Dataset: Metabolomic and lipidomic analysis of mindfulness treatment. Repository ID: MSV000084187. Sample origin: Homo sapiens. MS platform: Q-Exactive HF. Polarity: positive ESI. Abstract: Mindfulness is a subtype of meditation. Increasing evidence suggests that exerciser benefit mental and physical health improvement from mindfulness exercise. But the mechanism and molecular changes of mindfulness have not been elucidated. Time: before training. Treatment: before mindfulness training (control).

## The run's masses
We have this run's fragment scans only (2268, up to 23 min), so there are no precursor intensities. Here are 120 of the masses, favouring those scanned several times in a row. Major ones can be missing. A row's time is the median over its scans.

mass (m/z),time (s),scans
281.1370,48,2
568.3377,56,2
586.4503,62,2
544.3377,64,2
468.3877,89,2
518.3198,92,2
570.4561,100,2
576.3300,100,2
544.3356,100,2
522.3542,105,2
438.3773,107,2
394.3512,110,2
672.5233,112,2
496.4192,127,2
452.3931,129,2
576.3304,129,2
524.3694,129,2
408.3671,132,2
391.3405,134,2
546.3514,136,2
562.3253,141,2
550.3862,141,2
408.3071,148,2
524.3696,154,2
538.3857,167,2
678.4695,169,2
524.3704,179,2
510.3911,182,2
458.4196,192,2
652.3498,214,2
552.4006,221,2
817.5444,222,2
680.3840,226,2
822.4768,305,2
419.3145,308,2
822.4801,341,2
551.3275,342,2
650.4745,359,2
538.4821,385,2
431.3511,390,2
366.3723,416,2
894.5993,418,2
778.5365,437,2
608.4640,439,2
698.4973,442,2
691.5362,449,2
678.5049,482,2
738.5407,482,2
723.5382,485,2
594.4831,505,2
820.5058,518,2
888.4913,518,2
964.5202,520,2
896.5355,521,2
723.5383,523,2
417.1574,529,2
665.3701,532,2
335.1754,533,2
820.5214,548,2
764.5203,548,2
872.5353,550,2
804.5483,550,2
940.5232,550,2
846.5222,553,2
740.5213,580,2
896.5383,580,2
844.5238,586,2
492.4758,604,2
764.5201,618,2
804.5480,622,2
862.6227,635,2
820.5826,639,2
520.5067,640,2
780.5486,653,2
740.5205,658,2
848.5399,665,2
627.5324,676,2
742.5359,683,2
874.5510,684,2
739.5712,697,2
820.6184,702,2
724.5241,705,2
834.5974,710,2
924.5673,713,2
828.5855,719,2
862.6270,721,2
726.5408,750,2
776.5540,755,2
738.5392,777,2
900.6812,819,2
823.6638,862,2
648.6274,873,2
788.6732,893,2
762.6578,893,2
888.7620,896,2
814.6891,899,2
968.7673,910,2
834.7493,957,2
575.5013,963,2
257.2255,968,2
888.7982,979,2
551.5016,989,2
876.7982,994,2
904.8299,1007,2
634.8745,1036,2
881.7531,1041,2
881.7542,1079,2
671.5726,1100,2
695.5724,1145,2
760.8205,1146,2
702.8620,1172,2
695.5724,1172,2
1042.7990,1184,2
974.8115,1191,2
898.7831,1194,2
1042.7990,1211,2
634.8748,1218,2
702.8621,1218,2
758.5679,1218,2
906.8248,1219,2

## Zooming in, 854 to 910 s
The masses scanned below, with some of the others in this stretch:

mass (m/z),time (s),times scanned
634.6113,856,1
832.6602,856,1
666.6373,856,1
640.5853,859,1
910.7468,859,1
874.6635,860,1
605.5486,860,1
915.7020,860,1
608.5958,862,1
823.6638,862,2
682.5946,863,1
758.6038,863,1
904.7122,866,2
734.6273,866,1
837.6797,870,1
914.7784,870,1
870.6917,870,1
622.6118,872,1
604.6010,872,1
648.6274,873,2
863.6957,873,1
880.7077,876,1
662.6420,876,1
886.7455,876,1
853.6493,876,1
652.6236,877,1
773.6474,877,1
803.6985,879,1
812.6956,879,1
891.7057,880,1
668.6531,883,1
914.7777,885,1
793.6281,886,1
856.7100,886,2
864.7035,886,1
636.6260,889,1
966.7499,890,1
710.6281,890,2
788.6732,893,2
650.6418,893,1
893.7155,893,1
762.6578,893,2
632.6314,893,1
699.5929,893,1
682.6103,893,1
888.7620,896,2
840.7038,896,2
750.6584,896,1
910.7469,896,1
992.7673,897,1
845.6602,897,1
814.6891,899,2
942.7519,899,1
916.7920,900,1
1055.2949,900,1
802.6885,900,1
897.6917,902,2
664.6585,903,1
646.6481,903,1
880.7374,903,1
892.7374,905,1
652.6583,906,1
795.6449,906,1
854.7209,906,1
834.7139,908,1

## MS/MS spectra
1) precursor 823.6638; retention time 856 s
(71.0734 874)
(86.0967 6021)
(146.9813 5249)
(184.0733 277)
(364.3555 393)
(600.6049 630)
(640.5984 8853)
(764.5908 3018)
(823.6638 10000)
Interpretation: C46H93N2NaO6P+; most likely C46H93N2O6P as [M+Na]+. No structure assigned. (p = 0.87). Class: Sphingolipids.
Assigned peaks:
  823.6638 = C46H93N2NaO6P+ precursor
  764.5908 = C43H84NNaO6P+ (loss of C3H9N)
  640.5984 = C41H79NNaO2+
  600.6049 = C39H79NNaO+
  364.3555 = C22H47NNaO+
  146.9813 = C2H5NaO4P+
  86.0967 = C5H12N+

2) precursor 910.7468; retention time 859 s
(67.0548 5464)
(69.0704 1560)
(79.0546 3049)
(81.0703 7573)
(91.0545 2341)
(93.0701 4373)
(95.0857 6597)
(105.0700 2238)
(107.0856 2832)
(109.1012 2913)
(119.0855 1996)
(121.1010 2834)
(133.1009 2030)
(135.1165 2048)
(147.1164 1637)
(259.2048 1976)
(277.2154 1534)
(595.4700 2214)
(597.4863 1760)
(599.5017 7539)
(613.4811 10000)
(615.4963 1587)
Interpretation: Ion formula probably C57H100NO7+.
Assigned peaks:
  613.4811 = C39H65O5+
  599.5017 = C39H67O4+
  597.4863 = C39H65O4+
  277.2154 = C18H29O2+
  147.1164 = C11H15+
  135.1165 = C10H15+
  133.1009 = C10H13+
  121.1010 = C9H13+
  119.0855 = C9H11+
  109.1012 = C8H13+
  107.0856 = C8H11+
  105.0700 = C8H9+
  95.0857 = C7H11+
  93.0701 = C7H9+
  91.0545 = C7H7+
  81.0703 = C6H9+
  79.0546 = C6H7+
  69.0704 = C5H9+
  67.0548 = C5H7+

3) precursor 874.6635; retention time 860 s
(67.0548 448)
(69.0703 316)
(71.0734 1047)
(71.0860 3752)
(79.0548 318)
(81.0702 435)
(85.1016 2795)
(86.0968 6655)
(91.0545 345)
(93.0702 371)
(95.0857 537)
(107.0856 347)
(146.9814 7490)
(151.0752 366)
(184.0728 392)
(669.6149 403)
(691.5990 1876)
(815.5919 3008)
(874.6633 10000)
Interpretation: Ion formula probably C50H94NNaO7P+. (p = 0.50).
Assigned peaks:
  874.6633 = C50H94NNaO7P+ precursor
  815.5919 = C47H85NaO7P+ (loss of C3H9N)
  669.6149 = C43H82NaO3+
  151.0752 = C9H11O2+
  146.9814 = C2H5NaO4P+
  107.0856 = C8H11+
  95.0857 = C7H11+
  93.0702 = C7H9+
  91.0545 = C7H7+
  86.0968 = C5H12N+
  85.1016 = C6H13+
  81.0702 = C6H9+
  79.0548 = C6H7+
  71.0860 = C5H11+
  69.0703 = C5H9+
  67.0548 = C5H7+

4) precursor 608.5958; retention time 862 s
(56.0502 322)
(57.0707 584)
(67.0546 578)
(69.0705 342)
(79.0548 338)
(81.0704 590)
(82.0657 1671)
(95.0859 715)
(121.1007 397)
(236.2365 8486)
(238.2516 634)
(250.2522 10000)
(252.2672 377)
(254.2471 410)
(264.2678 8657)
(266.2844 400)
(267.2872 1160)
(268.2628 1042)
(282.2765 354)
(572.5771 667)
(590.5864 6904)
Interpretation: C39H78NO3+; most likely C39H77NO3 as [M+H]+. No structure assigned. (p = 0.92). Class: Sphingolipids.
Assigned peaks:
  590.5864 = C39H76NO2+ (loss of H2O)
  572.5771 = C39H74NO+ (loss of 2 H2O)
  268.2628 = C17H34NO+
  264.2678 = C18H34N+
  254.2471 = C16H32NO+
  250.2522 = C17H32N+
  236.2365 = C16H30N+
  95.0859 = C7H11+
  82.0657 = C5H8N+
  81.0704 = C6H9+
  67.0546 = C5H7+
  57.0707 = C4H9+

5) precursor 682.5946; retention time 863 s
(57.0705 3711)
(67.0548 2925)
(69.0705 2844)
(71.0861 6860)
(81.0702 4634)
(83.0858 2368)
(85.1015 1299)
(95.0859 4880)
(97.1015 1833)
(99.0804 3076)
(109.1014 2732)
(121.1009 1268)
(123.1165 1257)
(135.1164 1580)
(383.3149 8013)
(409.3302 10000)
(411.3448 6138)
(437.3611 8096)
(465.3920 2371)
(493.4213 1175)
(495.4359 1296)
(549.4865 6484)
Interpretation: Lipid: TG 38:1 (C41H76O6, [M+NH4]+). Sum composition; the individual chains are not resolved.
Assigned peaks:
  549.4865 = C35H65O4+
  437.3611 = C27H49O4+
  409.3302 = C25H45O4+
  383.3149 = C23H43O4+
  135.1164 = C10H15+
  123.1165 = C9H15+
  121.1009 = C9H13+
  109.1014 = C8H13+
  99.0804 = C6H11O+
  97.1015 = C7H13+
  95.0859 = C7H11+
  85.1015 = C6H13+
  83.0858 = C6H11+
  81.0702 = C6H9+
  71.0861 = C5H11+
  69.0705 = C5H9+
  67.0548 = C5H7+
  57.0705 = C4H9+

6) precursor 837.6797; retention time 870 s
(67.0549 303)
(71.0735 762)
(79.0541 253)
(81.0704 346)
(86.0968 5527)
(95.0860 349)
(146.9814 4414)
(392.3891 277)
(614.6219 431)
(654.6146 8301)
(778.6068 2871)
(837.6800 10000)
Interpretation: Probably SM 42:1;O2, C47H95N2O6P, as [M+Na]+. (p = 0.83).
Assigned peaks:
  837.6800 = C47H95N2NaO6P+ precursor
  778.6068 = C44H86NNaO6P+ (loss of C3H9N)
  654.6146 = C42H81NNaO2+
  146.9814 = C2H5NaO4P+
  95.0860 = C7H11+
  86.0968 = C5H12N+
  81.0704 = C6H9+

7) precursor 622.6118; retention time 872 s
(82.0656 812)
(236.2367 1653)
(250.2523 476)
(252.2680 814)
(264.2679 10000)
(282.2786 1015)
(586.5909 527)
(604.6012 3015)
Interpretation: Lipid: Cer 18:1;O2/22:0 (C40H79NO3, [M+H]+).
Assigned peaks:
  604.6012 = C40H78NO2+ (loss of H2O)
  586.5909 = C40H76NO+ (loss of 2 H2O)
  282.2786 = C18H36NO+
  264.2679 = C18H34N+
  252.2680 = C17H34N+
  250.2523 = C17H32N+
  236.2367 = C16H30N+
  82.0656 = C5H8N+

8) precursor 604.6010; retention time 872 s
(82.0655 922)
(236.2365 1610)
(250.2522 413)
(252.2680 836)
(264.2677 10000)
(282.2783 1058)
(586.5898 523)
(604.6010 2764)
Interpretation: Comes out with scan 7, and together they fit one molecule, C40H79NO3, as [M+H]+ there and [M+H-H2O]+ here. The ion is then C40H78NO2+.

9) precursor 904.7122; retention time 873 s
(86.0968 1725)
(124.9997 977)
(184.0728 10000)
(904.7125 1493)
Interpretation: C54H99NO7P+; most likely C54H98NO7P as [M+H]+. No structure assigned. (p = 0.88).
Assigned peaks:
  904.7125 = C54H99NO7P+ precursor
  184.0728 = C5H15NO4P+
  124.9997 = C2H6O4P+
  86.0968 = C5H12N+

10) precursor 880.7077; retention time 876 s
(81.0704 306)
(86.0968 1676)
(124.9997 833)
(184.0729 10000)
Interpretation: [M+H]+ of PC O-44:4, C52H98NO7P. (p = 0.93).
Assigned peaks:
  184.0729 = C5H15NO4P+
  124.9997 = C2H6O4P+
  86.0968 = C5H12N+

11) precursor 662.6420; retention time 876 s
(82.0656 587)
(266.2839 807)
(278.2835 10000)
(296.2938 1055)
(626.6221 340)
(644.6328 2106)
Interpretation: Tentatively the lipid Cer 43:2;O2 (C43H83NO3, [M+H]+). (p = 0.53).
Assigned peaks:
  644.6328 = C43H82NO2+ (loss of H2O)
  296.2938 = C19H38NO+
  278.2835 = C19H36N+
  266.2839 = C18H36N+
  82.0656 = C5H8N+

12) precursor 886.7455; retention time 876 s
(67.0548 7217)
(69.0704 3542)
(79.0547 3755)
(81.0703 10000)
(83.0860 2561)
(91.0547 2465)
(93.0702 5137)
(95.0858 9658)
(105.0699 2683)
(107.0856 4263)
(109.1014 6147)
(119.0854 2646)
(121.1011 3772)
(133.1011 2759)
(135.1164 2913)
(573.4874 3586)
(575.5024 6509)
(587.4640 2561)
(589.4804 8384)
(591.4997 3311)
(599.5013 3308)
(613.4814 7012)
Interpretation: Ion formula probably C55H100NO7+.
Assigned peaks:
  613.4814 = C39H65O5+
  591.4997 = C37H67O5+
  575.5024 = C37H67O4+
  573.4874 = C37H65O4+
  135.1164 = C10H15+
  133.1011 = C10H13+
  121.1011 = C9H13+
  119.0854 = C9H11+
  109.1014 = C8H13+
  107.0856 = C8H11+
  105.0699 = C8H9+
  95.0858 = C7H11+
  93.0702 = C7H9+
  91.0547 = C7H7+
  83.0860 = C6H11+
  81.0703 = C6H9+
  79.0547 = C6H7+
  69.0704 = C5H9+
  67.0548 = C5H7+

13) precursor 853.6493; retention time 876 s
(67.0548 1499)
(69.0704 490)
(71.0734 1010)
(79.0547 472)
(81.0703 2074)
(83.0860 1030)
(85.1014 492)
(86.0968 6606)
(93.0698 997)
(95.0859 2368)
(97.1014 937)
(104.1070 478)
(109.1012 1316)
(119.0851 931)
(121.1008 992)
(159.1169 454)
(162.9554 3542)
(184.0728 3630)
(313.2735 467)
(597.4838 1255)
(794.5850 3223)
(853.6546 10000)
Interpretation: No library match. Formula: undetermined. By mass alone: 159.1169 C12H15+, 121.1008 C9H13+, 119.0851 C9H11+, 109.1012 C8H13+, 104.1070 C5H14NO+, 97.1014 C7H13+, 95.0859 C7H11+, 93.0698 C7H9+, 86.0968 C5H12N+, 85.1014 C6H13+, 83.0860 C6H11+, 81.0703 C6H9+, 79.0547 C6H7+, 69.0704 C5H9+, 67.0548 C5H7+.

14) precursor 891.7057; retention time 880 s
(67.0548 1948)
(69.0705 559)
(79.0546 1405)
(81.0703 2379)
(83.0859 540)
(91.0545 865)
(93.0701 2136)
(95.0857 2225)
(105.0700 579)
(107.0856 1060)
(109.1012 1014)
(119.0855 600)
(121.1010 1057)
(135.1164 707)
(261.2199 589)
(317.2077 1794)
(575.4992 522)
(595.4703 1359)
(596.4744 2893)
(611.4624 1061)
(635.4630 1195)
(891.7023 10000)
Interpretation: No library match. Formula: undetermined. By mass alone: 135.1164 C10H15+, 121.1010 C9H13+, 119.0855 C9H11+, 109.1012 C8H13+, 107.0856 C8H11+, 105.0700 C8H9+, 95.0857 C7H11+, 93.0701 C7H9+, 91.0545 C7H7+, 83.0859 C6H11+, 81.0703 C6H9+, 79.0546 C6H7+, 69.0705 C5H9+, 67.0548 C5H7+. Possible markers: 91.0545 (benzyl or tropylium).

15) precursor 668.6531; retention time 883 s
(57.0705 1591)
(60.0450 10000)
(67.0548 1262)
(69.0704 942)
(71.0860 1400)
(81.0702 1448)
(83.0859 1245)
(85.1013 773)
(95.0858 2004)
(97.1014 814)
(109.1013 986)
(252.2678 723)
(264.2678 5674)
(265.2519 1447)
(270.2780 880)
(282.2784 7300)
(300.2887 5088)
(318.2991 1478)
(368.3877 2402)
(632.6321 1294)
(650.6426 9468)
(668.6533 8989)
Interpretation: Probably Cer 42:0;O3, C42H85NO4, as [M+H]+. (p = 0.72).
Assigned peaks:
  668.6533 = C42H86NO4+ precursor
  650.6426 = C42H84NO3+ (loss of H2O)
  632.6321 = C42H82NO2+ (loss of 2 H2O)
  368.3877 = C24H50NO+
  282.2784 = C18H36NO+
  265.2519 = C18H33O+
  264.2678 = C18H34N+
  252.2678 = C17H34N+
  109.1013 = C8H13+
  97.1014 = C7H13+
  95.0858 = C7H11+
  85.1013 = C6H13+
  83.0859 = C6H11+
  81.0702 = C6H9+
  71.0860 = C5H11+
  69.0704 = C5H9+
  67.0548 = C5H7+
  60.0450 = C2H6NO+
  57.0705 = C4H9+

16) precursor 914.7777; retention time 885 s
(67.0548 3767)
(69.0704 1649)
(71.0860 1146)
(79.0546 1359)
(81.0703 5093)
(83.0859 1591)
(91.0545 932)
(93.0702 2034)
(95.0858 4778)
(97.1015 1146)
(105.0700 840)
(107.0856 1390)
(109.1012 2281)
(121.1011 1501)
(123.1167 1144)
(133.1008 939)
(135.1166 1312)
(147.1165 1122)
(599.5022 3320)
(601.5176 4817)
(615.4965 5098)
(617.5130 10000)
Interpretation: Ion formula probably C57H104NO7+.
Assigned peaks:
  617.5130 = C39H69O5+
  615.4965 = C39H67O5+
  601.5176 = C39H69O4+
  599.5022 = C39H67O4+
  147.1165 = C11H15+
  135.1166 = C10H15+
  133.1008 = C10H13+
  123.1167 = C9H15+
  121.1011 = C9H13+
  109.1012 = C8H13+
  107.0856 = C8H11+
  105.0700 = C8H9+
  97.1015 = C7H13+
  95.0858 = C7H11+
  93.0702 = C7H9+
  91.0545 = C7H7+
  83.0859 = C6H11+
  81.0703 = C6H9+
  79.0546 = C6H7+
  71.0860 = C5H11+
  69.0704 = C5H9+
  67.0548 = C5H7+

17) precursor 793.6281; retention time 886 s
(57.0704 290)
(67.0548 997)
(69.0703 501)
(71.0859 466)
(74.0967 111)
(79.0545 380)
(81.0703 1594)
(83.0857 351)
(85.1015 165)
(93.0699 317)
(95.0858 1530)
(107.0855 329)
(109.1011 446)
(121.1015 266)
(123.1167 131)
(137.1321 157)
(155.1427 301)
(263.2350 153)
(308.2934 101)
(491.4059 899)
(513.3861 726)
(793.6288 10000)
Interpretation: C49H86NaO6+; most likely C49H86O6 as [M+Na]+. No structure assigned. (p = 0.86).
Assigned peaks:
  793.6288 = C49H86NaO6+ precursor
  491.4059 = C29H56NaO4+
  263.2350 = C16H32NaO+
  155.1427 = C10H19O+
  137.1321 = C10H17+
  123.1167 = C9H15+
  121.1015 = C9H13+
  109.1011 = C8H13+
  107.0855 = C8H11+
  95.0858 = C7H11+
  93.0699 = C7H9+
  85.1015 = C6H13+
  83.0857 = C6H11+
  81.0703 = C6H9+
  79.0545 = C6H7+
  71.0859 = C5H11+
  69.0703 = C5H9+
  67.0548 = C5H7+
  57.0704 = C4H9+

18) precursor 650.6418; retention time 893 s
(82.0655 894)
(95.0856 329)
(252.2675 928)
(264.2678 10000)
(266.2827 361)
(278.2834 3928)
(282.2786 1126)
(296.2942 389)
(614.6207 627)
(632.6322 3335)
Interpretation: Cer 42:1;O2, C42H83NO3, [M+H]+; ceramide by its class-specific fragments.
Assigned peaks:
  632.6322 = C42H82NO2+ (loss of H2O)
  282.2786 = C18H36NO+
  278.2834 = C19H36N+
  264.2678 = C18H34N+
  82.0655 = C5H8N+

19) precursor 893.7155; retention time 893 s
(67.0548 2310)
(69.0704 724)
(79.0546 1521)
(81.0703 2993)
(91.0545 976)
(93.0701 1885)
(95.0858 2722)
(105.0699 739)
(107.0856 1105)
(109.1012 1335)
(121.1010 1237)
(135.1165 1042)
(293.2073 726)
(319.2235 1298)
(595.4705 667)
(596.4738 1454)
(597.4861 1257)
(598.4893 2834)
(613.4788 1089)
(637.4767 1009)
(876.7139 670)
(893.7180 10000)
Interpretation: C55H98NaO7+; most likely C55H98O7 as [M+Na]+. No structure assigned. (p = 0.71).
Assigned peaks:
  893.7180 = C55H98NaO7+ precursor
  613.4788 = C37H66NaO5+
  319.2235 = C18H32NaO3+
  135.1165 = C10H15+
  121.1010 = C9H13+
  109.1012 = C8H13+
  107.0856 = C8H11+
  105.0699 = C8H9+
  95.0858 = C7H11+
  93.0701 = C7H9+
  91.0545 = C7H7+
  81.0703 = C6H9+
  79.0546 = C6H7+
  69.0704 = C5H9+
  67.0548 = C5H7+

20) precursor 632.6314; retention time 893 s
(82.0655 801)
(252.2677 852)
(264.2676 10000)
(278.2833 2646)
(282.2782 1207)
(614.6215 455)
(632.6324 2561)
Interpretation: Comes out with scan 18, and together they fit one molecule, C42H83NO3, as [M+H]+ there and [M+H-H2O]+ here. That would make the ion C42H82NO2+.

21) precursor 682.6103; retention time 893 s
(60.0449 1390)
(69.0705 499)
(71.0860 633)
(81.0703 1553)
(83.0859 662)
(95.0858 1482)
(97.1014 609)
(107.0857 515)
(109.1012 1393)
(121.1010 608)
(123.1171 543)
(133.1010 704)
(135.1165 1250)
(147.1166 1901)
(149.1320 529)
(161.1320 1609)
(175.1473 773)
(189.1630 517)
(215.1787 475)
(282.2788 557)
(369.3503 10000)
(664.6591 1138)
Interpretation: Composition C45H80NO3+; not identified further.

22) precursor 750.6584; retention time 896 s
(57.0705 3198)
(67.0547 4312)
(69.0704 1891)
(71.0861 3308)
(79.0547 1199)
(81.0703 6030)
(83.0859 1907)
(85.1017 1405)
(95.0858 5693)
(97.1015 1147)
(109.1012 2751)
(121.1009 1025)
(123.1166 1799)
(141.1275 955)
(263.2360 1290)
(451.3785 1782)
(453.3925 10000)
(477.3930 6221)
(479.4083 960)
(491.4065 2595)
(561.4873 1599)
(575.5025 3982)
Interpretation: Level 3: TG 43:2 | C46H84O6 | [M+NH4]+.
Assigned peaks:
  575.5025 = C37H67O4+
  561.4873 = C36H65O4+
  479.4083 = C30H55O4+
  477.3930 = C30H53O4+
  453.3925 = C28H53O4+
  451.3785 = C28H51O4+
  141.1275 = C9H17O+
  123.1166 = C9H15+
  121.1009 = C9H13+
  109.1012 = C8H13+
  97.1015 = C7H13+
  95.0858 = C7H11+
  85.1017 = C6H13+
  83.0859 = C6H11+
  81.0703 = C6H9+
  79.0547 = C6H7+
  71.0861 = C5H11+
  69.0704 = C5H9+
  67.0547 = C5H7+
  57.0705 = C4H9+

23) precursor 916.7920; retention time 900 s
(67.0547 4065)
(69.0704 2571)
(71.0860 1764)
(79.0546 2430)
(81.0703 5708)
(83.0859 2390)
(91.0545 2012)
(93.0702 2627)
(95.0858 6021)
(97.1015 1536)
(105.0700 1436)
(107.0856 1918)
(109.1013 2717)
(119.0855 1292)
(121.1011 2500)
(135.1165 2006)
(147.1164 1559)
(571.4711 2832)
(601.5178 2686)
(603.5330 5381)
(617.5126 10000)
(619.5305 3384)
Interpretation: Ion formula probably C57H106NO7+.
Assigned peaks:
  619.5305 = C39H71O5+
  617.5126 = C39H69O5+
  603.5330 = C39H71O4+
  601.5178 = C39H69O4+
  571.4711 = C37H63O4+
  147.1164 = C11H15+
  135.1165 = C10H15+
  121.1011 = C9H13+
  119.0855 = C9H11+
  109.1013 = C8H13+
  107.0856 = C8H11+
  105.0700 = C8H9+
  97.1015 = C7H13+
  95.0858 = C7H11+
  93.0702 = C7H9+
  91.0545 = C7H7+
  83.0859 = C6H11+
  81.0703 = C6H9+
  79.0546 = C6H7+
  71.0860 = C5H11+
  69.0704 = C5H9+
  67.0547 = C5H7+

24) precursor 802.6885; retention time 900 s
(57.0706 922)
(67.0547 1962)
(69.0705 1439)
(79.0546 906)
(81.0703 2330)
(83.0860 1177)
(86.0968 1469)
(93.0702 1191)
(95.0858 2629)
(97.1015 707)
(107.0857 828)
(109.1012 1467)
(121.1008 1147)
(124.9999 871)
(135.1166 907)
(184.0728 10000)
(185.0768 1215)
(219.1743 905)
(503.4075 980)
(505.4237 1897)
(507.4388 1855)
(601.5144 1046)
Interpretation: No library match. Formula: undetermined. By mass alone: 135.1166 C10H15+, 121.1008 C9H13+, 109.1012 C8H13+, 107.0857 C8H11+, 97.1015 C7H13+, 95.0858 C7H11+, 93.0702 C7H9+, 86.0968 C5H12N+, 83.0860 C6H11+, 81.0703 C6H9+, 79.0546 C6H7+, 69.0705 C5H9+, 67.0547 C5H7+, 57.0706 C4H9+.

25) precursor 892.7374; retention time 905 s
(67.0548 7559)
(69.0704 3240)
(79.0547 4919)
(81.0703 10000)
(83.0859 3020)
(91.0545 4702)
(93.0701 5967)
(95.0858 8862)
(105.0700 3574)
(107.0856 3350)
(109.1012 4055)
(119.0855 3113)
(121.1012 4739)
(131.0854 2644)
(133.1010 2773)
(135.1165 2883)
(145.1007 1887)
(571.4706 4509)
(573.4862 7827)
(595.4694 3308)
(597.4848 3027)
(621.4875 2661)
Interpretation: Level 3: TG 54:8 | C57H94O6 | [M+NH4]+.
Assigned peaks:
  621.4875 = C41H65O4+
  573.4862 = C37H65O4+
  571.4706 = C37H63O4+
  145.1007 = C11H13+
  135.1165 = C10H15+
  133.1010 = C10H13+
  131.0854 = C10H11+
  121.1012 = C9H13+
  119.0855 = C9H11+
  109.1012 = C8H13+
  107.0856 = C8H11+
  105.0700 = C8H9+
  95.0858 = C7H11+
  93.0701 = C7H9+
  91.0545 = C7H7+
  83.0859 = C6H11+
  81.0703 = C6H9+
  79.0547 = C6H7+
  69.0704 = C5H9+
  67.0548 = C5H7+

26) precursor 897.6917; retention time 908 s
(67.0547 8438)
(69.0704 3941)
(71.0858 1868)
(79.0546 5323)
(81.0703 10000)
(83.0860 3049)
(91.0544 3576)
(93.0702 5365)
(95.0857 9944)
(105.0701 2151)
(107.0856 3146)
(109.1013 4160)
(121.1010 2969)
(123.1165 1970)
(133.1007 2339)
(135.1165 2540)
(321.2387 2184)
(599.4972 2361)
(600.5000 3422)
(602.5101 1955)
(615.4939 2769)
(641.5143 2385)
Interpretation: Elutes with scan 25, and together they fit one molecule, C57H94O6, as [M+NH4]+ there and [M+Na]+ here. That would make the ion C57H94NaO6+.
Assigned peaks:
  615.4939 = C37H68NaO5+
  135.1165 = C10H15+
  133.1007 = C10H13+
  123.1165 = C9H15+
  121.1010 = C9H13+
  109.1013 = C8H13+
  107.0856 = C8H11+
  105.0701 = C8H9+
  95.0857 = C7H11+
  93.0702 = C7H9+
  91.0544 = C7H7+
  83.0860 = C6H11+
  81.0703 = C6H9+
  79.0546 = C6H7+
  71.0858 = C5H11+
  69.0704 = C5H9+
  67.0547 = C5H7+

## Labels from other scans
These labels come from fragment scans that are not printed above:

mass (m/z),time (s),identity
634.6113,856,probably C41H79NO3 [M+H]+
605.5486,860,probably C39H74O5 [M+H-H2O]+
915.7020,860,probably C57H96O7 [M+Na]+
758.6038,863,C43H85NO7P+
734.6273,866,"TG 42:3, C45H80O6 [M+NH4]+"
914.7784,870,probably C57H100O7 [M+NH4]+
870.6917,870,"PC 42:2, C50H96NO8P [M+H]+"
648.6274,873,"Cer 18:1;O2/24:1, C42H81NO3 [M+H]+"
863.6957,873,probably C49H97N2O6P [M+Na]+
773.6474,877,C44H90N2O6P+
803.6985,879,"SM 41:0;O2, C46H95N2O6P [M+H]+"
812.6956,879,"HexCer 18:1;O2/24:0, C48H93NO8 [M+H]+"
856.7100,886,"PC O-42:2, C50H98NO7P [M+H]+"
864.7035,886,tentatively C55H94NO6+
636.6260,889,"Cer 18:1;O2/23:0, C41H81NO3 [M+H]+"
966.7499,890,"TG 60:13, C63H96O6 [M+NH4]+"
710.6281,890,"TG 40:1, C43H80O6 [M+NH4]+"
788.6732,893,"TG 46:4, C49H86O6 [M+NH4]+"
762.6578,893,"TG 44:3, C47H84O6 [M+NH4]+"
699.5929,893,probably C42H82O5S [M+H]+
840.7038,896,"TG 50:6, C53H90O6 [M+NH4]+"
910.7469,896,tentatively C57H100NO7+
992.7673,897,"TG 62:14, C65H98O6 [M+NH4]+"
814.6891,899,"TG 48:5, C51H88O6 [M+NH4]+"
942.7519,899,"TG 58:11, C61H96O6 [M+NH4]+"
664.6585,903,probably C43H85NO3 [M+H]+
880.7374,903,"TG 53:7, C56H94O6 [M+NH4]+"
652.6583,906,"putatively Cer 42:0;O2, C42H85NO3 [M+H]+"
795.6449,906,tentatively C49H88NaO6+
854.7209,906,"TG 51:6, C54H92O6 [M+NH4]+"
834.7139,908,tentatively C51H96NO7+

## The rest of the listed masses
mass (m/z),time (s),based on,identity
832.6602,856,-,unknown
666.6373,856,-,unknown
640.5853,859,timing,probably [M+NH4]+ of the molecule that gives 605.5486 (C39H74O5)
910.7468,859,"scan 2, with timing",probably [M+NH4]+ of the molecule that gives 915.7020 (C57H96O7)
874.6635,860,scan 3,tentatively C50H94NNaO7P+
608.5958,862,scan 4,probably C39H77NO3 [M+H]+
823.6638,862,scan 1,probably C46H93N2O6P [M+Na]+
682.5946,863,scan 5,"TG 38:1, C41H76O6 [M+NH4]+"
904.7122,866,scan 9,probably C54H98NO7P [M+H]+
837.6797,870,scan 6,"likely SM 42:1;O2, C47H95N2O6P [M+Na]+"
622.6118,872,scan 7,"Cer 18:1;O2/22:0, C40H79NO3 [M+H]+"
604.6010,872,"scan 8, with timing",probably [M+H-H2O]+ of the molecule that gives 622.6118 (Cer 18:1;O2/22:0)
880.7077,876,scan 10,"PC O-44:4, C52H98NO7P [M+H]+"
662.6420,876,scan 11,"tentatively Cer 43:2;O2, C43H83NO3 [M+H]+"
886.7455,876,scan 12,tentatively C55H100NO7+
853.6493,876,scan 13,unknown
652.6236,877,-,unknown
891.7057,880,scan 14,unknown
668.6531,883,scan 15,"likely Cer 42:0;O3, C42H85NO4 [M+H]+"
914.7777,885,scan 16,tentatively C57H104NO7+
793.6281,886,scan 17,probably C49H86O6 [M+Na]+
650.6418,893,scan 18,"Cer 42:1;O2, C42H83NO3 [M+H]+"
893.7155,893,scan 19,probably C55H98O7 [M+Na]+
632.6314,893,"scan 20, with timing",probably [M+H-H2O]+ of the molecule that gives 650.6418 (Cer 42:1;O2)
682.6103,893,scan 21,probably C45H80NO3+
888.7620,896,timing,probably [M+NH4]+ of the molecule that gives 893.7155 (C55H98O7)
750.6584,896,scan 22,"TG 43:2, C46H84O6 [M+NH4]+"
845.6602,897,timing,probably [M+Na]+ of the molecule that gives 840.7038 (TG 50:6)
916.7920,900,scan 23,tentatively C57H106NO7+
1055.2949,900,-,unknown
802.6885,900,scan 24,unknown
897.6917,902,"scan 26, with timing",probably [M+Na]+ of the molecule that gives 892.7374 (TG 54:8)
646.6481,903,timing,probably [M+H-H2O]+ of the molecule that gives 664.6585 (C43H85NO3)
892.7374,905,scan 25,"TG 54:8, C57H94O6 [M+NH4]+"

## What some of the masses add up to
- At 860 s, 2 masses probably come from one molecule, C39H74O5: 605.5486 [M+H-H2O]+ and 640.5853 [M+NH4]+.
- At 860 s, 2 masses probably come from one molecule, C57H96O7: 915.7020 [M+Na]+ and 910.7468 [M+NH4]+.
- At 872 s, 2 masses probably come from one molecule, Cer 18:1;O2/22:0 (C40H79NO3): 622.6118 [M+H]+ and 604.6010 [M+H-H2O]+.
- At 893 s, 2 masses probably come from one molecule, Cer 42:1;O2 (C42H83NO3): 650.6418 [M+H]+ and 632.6314 [M+H-H2O]+.
- At 893 s, 2 masses probably come from one molecule, C55H98O7: 893.7155 [M+Na]+ and 888.7620 [M+NH4]+.
- At 896 s, 2 masses probably come from one molecule, TG 50:6 (C53H90O6): 840.7038 [M+NH4]+ and 845.6602 [M+Na]+.
- At 903 s, 2 masses probably come from one molecule, C43H85NO3: 664.6585 [M+H]+ and 646.6481 [M+H-H2O]+.
- At 905 s, 2 masses probably come from one molecule, TG 54:8 (C57H94O6): 892.7374 [M+NH4]+ and 897.6917 [M+Na]+.